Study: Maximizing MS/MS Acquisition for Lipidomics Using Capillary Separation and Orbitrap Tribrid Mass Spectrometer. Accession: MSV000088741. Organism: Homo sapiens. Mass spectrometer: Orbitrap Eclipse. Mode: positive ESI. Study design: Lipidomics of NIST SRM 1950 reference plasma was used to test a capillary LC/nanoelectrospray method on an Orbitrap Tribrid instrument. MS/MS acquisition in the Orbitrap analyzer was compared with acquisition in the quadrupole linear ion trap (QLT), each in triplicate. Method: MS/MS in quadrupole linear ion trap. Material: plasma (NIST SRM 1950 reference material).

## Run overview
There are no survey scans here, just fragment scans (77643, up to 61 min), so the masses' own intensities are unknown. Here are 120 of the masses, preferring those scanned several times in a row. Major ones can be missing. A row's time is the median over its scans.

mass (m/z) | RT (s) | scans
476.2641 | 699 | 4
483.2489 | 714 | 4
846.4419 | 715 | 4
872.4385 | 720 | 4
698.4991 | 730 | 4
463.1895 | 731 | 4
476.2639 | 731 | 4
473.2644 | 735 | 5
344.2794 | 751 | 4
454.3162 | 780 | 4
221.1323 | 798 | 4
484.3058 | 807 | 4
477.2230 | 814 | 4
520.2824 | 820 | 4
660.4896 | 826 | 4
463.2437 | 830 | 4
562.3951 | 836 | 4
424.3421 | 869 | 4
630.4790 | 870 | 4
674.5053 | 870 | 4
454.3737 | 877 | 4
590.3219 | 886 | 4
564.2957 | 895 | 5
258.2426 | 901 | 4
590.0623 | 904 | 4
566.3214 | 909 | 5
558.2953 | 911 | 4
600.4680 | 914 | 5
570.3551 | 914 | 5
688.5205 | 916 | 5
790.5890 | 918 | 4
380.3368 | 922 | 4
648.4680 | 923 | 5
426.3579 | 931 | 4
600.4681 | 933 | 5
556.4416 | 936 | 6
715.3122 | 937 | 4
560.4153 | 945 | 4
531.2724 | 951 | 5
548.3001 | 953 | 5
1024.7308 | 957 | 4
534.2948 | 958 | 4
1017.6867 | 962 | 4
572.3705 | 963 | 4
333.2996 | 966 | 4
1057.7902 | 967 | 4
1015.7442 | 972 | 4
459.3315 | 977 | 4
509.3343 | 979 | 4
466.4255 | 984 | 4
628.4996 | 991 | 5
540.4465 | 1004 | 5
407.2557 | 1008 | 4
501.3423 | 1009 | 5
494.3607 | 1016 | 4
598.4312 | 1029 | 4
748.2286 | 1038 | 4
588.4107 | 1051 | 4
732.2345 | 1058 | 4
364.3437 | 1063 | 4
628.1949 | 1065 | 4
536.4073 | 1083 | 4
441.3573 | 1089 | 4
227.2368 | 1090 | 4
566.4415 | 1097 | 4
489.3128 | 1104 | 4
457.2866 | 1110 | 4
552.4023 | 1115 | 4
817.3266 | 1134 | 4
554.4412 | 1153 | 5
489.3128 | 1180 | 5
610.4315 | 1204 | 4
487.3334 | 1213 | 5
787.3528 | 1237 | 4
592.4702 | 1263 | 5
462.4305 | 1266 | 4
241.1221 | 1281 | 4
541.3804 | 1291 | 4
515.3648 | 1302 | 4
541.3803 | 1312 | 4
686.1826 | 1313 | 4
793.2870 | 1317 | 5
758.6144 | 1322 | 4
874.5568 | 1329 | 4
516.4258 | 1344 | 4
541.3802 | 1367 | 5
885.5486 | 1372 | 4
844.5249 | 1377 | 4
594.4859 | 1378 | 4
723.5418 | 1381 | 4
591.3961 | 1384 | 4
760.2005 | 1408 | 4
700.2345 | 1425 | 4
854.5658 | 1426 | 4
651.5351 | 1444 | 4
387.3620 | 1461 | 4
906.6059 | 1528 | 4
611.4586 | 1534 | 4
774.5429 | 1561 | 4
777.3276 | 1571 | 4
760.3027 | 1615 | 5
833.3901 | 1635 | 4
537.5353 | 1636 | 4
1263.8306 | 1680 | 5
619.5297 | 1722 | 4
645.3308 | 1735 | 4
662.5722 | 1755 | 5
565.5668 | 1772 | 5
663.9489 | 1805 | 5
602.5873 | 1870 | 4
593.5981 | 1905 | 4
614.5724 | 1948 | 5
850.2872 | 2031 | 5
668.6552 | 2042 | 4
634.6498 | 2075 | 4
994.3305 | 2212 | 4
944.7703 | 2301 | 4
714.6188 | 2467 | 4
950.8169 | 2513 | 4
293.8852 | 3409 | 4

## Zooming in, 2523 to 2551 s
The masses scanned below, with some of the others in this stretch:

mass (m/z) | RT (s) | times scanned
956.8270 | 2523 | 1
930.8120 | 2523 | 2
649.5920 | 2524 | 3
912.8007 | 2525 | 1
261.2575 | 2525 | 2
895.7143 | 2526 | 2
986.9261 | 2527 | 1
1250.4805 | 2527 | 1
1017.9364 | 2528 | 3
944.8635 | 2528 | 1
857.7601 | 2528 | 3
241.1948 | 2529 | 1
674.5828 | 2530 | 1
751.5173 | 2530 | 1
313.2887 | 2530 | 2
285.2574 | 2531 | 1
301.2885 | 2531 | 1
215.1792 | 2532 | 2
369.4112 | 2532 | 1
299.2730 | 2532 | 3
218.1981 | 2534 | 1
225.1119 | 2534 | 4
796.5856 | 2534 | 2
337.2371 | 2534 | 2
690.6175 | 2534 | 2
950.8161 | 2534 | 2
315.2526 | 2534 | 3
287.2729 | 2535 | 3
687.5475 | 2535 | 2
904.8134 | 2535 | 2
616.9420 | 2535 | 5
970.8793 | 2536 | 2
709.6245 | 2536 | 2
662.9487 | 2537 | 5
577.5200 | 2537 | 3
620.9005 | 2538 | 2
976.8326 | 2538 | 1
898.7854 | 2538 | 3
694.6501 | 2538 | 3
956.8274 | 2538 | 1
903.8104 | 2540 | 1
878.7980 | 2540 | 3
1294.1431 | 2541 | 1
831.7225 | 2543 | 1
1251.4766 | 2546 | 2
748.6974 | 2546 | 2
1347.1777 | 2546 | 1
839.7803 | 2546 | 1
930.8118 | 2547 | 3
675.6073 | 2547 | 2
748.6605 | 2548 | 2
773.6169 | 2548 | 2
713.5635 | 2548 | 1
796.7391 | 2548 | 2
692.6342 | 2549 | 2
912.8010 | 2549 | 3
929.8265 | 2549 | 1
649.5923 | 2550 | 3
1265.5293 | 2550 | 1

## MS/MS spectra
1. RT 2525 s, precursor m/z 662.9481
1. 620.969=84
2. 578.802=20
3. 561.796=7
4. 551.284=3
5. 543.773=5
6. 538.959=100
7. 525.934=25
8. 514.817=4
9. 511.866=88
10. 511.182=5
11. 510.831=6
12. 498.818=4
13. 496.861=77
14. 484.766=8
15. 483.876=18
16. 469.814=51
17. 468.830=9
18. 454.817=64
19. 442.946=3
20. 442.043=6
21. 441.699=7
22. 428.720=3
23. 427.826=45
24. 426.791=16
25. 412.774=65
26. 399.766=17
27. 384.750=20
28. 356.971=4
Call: Reads as inorganic or metal-containing ion.

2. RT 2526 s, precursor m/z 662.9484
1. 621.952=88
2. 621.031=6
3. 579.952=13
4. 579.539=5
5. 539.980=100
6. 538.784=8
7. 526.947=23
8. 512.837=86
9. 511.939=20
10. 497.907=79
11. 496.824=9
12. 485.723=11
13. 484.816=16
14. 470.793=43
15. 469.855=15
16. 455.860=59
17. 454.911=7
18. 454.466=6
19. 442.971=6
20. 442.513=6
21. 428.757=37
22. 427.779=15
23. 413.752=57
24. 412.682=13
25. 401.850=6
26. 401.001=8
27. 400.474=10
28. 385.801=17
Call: Reads as inorganic or metal-containing ion.

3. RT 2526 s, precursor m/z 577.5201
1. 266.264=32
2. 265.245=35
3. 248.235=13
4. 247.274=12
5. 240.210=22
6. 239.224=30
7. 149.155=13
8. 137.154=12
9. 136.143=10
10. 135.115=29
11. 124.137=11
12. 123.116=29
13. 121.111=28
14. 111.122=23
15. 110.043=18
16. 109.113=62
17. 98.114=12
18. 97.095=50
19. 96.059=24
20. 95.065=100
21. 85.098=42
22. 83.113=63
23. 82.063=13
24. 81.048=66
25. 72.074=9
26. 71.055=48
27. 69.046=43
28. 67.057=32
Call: Tentative composition C37H69O4+. This scan alone may not settle the call. Much of the strong signal is not assigned to this ion.

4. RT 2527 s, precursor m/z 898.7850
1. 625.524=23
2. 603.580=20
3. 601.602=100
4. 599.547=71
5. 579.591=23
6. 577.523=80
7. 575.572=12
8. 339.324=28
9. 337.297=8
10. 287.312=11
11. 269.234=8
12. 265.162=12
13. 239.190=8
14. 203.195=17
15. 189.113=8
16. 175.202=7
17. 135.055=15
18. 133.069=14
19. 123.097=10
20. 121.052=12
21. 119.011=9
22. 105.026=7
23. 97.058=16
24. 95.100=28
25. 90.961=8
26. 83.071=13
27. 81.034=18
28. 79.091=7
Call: Tentative composition C57H104NO6+.

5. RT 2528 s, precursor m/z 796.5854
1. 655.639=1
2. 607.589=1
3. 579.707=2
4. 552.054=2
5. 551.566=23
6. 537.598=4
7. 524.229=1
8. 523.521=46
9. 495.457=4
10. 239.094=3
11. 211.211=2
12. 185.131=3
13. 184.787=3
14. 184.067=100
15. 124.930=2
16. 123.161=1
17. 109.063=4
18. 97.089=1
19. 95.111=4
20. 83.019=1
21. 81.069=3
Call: The ion is C45H83NO8P+. Much of the strong signal is not assigned to this ion.

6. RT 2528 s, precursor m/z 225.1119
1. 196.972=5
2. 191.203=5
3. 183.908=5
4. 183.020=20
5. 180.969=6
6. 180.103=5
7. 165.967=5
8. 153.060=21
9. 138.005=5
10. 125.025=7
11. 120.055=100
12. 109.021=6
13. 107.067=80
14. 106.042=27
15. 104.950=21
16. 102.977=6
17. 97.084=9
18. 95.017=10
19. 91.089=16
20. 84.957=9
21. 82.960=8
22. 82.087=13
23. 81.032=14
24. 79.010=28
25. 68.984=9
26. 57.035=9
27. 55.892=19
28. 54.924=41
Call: The ion is C12H17O4+. This scan alone may not settle the call. Much of the strong signal is not assigned to this ion.

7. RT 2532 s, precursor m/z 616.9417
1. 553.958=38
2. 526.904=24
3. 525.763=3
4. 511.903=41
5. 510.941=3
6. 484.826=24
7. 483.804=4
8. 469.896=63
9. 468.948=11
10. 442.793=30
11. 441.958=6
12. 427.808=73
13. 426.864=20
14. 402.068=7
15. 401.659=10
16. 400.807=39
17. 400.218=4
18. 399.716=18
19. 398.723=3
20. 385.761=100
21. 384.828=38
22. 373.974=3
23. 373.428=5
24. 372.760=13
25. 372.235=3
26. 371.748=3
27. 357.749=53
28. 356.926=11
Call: Reads as inorganic or metal-containing ion.

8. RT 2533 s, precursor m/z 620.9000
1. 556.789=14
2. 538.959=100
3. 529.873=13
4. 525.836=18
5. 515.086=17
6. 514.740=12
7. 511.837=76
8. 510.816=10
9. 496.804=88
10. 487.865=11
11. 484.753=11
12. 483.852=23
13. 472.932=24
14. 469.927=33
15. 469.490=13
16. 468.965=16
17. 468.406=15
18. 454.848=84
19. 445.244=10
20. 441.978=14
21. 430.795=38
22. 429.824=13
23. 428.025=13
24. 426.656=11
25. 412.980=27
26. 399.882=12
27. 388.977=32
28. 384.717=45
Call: Reads as inorganic or metal-containing ion.

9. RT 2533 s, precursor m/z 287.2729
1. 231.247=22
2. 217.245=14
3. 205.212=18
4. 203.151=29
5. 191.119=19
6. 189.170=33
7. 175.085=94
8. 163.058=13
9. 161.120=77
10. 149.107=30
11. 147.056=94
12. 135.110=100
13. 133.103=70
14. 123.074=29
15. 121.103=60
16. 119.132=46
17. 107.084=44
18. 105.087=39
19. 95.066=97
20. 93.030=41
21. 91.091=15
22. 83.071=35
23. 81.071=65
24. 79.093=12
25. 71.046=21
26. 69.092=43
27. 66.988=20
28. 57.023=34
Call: The ion is C21H35+. This scan alone may not settle the call. Much of the strong signal is not assigned to this ion.

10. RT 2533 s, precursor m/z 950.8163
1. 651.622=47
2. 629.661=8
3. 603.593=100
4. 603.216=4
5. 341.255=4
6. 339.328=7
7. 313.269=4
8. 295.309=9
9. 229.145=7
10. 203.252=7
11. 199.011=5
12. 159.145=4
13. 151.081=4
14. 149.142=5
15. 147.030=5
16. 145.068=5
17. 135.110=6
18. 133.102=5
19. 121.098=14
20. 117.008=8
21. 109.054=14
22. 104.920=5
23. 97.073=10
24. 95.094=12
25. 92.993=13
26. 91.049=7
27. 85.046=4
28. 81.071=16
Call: Tentative composition C61H108NO6+.

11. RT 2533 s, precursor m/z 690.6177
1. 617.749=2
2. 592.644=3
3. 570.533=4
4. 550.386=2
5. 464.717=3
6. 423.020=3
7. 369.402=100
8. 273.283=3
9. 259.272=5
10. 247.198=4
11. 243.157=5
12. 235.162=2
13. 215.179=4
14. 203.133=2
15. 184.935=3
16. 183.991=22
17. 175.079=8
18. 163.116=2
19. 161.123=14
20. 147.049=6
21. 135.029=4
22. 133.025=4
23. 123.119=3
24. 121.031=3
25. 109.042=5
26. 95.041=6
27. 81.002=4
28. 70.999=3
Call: The ion is C47H80NO2+. This scan alone may not settle the call. Much of the strong signal is not assigned to this ion.

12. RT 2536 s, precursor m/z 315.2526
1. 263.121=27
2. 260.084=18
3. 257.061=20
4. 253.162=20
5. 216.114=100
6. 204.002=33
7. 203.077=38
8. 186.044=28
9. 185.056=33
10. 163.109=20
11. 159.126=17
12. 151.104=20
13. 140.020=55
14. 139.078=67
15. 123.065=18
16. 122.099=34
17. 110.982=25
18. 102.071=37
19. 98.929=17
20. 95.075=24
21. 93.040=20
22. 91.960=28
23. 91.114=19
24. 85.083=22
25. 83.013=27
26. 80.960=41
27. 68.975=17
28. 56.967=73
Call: The ion is C18H35O4+. This scan alone may not settle the call. Much of the strong signal is not assigned to this ion.

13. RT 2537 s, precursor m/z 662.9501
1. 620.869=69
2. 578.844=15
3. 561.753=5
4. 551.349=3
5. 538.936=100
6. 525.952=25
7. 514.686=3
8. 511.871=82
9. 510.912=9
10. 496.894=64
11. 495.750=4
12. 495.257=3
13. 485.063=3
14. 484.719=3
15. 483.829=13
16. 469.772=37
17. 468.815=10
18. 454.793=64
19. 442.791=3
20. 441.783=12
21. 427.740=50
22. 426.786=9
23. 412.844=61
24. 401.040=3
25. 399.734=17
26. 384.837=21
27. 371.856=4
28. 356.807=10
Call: Reads as inorganic or metal-containing ion.

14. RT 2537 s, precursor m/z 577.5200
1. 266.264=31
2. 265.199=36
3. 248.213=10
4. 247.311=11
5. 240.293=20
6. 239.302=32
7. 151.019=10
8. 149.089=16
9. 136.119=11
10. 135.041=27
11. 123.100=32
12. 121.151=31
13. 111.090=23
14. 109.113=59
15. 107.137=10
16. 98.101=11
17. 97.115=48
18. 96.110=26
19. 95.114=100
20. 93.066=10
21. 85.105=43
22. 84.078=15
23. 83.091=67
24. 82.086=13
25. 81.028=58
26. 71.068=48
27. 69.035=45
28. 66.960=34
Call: Tentative composition C37H69O4+. This scan alone may not settle the call. Much of the strong signal is not assigned to this ion.

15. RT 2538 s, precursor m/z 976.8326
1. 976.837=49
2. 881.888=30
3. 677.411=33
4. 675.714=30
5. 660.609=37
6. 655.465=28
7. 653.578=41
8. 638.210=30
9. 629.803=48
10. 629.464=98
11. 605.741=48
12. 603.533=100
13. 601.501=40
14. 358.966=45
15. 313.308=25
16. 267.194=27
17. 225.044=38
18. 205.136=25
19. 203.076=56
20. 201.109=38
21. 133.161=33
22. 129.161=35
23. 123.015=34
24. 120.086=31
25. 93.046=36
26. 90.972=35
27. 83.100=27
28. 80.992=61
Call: The ion is C63H110NO6+.

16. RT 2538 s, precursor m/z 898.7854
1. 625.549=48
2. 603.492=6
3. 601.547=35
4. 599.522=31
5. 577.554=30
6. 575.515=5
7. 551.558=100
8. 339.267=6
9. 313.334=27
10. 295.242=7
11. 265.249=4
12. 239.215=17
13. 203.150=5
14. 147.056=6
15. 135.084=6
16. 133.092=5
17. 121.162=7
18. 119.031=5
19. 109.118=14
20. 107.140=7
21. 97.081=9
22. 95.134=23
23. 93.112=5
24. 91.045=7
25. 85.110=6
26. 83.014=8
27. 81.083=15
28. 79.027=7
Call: Tentative composition C57H104NO6+.

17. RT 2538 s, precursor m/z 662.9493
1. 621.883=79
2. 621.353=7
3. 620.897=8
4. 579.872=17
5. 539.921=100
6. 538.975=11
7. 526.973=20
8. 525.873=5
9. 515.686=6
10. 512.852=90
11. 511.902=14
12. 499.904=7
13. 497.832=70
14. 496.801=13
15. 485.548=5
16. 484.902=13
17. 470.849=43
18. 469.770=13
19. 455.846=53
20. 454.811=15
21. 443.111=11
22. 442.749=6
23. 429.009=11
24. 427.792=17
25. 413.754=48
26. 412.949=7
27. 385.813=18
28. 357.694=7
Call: Reads as inorganic or metal-containing ion.

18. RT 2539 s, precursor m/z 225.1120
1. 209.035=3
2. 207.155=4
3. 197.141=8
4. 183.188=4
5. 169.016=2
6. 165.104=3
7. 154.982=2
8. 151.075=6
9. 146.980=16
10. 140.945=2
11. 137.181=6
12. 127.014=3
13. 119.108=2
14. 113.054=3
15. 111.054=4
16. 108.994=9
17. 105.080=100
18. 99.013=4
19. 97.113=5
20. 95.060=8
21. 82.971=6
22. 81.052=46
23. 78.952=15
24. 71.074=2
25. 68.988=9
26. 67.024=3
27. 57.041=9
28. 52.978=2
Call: The ion is C12H17O4+. This scan alone may not settle the call.

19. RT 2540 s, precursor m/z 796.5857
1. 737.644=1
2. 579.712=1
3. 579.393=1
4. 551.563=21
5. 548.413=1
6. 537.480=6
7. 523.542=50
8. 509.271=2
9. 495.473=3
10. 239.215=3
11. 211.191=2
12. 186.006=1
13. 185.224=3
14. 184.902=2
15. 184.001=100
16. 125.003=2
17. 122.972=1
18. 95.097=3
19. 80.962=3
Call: Tentative composition C45H83NO8P+.

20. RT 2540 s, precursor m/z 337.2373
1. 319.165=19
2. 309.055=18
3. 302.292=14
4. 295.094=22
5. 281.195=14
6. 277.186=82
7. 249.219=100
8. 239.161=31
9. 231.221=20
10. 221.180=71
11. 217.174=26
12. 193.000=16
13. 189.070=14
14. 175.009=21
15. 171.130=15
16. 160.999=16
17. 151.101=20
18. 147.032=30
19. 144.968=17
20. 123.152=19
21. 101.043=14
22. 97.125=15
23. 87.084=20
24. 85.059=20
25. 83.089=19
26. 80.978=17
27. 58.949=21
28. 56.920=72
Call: Tentative composition C20H33O4+. Much of the strong signal is not assigned to this ion.

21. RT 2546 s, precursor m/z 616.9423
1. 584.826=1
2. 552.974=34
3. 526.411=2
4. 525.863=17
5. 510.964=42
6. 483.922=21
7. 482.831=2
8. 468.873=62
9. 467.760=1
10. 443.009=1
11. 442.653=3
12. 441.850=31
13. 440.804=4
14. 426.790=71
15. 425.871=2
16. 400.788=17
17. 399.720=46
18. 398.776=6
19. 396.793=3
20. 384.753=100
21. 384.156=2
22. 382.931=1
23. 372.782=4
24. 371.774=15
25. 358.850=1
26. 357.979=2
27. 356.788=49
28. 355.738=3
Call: Reads as inorganic or metal-containing ion.

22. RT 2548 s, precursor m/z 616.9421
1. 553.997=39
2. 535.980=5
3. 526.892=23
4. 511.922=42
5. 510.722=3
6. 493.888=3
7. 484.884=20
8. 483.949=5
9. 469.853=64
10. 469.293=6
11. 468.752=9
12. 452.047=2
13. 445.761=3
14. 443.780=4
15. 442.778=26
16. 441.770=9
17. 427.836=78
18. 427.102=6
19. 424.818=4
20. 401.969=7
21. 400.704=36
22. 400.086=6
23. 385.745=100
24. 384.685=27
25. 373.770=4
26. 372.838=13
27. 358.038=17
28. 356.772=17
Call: Reads as inorganic or metal-containing ion.

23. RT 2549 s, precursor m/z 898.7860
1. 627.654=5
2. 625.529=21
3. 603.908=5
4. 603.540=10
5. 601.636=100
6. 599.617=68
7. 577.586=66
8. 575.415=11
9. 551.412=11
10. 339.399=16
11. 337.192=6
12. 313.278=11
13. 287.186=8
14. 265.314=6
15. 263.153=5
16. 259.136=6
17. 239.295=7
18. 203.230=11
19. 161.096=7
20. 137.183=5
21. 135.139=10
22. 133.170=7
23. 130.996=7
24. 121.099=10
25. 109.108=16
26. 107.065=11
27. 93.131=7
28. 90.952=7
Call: Tentative composition C57H104NO6+.

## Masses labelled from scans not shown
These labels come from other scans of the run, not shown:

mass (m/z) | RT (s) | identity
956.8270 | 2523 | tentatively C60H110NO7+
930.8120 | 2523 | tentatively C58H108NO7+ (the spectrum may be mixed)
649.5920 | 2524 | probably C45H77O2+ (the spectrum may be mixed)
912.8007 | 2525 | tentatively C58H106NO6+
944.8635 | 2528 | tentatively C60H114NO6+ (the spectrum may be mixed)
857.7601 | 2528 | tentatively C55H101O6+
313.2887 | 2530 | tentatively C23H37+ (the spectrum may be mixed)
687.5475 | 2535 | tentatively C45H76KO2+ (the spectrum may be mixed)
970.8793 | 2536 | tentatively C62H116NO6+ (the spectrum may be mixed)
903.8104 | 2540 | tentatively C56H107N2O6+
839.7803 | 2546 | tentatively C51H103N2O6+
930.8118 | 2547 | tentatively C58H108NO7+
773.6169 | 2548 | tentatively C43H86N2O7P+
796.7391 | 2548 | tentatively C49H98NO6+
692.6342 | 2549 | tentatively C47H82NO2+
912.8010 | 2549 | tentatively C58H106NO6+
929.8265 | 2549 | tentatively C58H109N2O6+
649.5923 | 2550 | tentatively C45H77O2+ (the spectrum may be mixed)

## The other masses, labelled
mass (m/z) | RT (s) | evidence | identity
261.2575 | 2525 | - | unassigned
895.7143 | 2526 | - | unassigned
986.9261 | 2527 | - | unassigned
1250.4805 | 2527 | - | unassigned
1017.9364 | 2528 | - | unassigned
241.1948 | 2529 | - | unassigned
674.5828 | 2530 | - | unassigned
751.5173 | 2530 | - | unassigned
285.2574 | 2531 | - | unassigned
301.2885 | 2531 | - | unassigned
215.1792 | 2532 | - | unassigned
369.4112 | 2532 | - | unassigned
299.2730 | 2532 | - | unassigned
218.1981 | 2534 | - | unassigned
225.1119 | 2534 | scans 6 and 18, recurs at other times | probably C12H17O4+ (the spectrum may be mixed) (perhaps background, or a peak's tail)
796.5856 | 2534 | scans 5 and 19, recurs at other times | probably C45H83NO8P+ (the spectrum may be mixed) (perhaps background, or a peak's tail)
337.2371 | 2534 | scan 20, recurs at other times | tentatively C20H33O4+ (the spectrum may be mixed) (perhaps background, or a peak's tail)
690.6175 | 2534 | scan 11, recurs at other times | probably C47H80NO2+ (the spectrum may be mixed) (perhaps background, or a peak's tail)
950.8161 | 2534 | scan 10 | tentatively C61H108NO6+
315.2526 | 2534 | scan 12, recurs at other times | probably C18H35O4+ (the spectrum may be mixed) (perhaps background, or a peak's tail)
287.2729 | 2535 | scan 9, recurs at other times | probably C21H35+ (the spectrum may be mixed) (perhaps background, or a peak's tail)
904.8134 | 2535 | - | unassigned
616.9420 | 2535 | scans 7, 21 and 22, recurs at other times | probably an inorganic or metal-containing ion (perhaps background, or a peak's tail)
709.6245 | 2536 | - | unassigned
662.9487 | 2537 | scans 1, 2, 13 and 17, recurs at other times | probably an inorganic or metal-containing ion (perhaps background, or a peak's tail)
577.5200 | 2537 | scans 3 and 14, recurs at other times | tentatively C37H69O4+ (the spectrum may be mixed) (perhaps background, or a peak's tail)
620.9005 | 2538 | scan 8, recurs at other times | probably an inorganic or metal-containing ion (perhaps background, or a peak's tail)
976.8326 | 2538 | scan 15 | probably C63H110NO6+
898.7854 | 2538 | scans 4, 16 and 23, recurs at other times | tentatively C57H104NO6+ (perhaps background, or a peak's tail)
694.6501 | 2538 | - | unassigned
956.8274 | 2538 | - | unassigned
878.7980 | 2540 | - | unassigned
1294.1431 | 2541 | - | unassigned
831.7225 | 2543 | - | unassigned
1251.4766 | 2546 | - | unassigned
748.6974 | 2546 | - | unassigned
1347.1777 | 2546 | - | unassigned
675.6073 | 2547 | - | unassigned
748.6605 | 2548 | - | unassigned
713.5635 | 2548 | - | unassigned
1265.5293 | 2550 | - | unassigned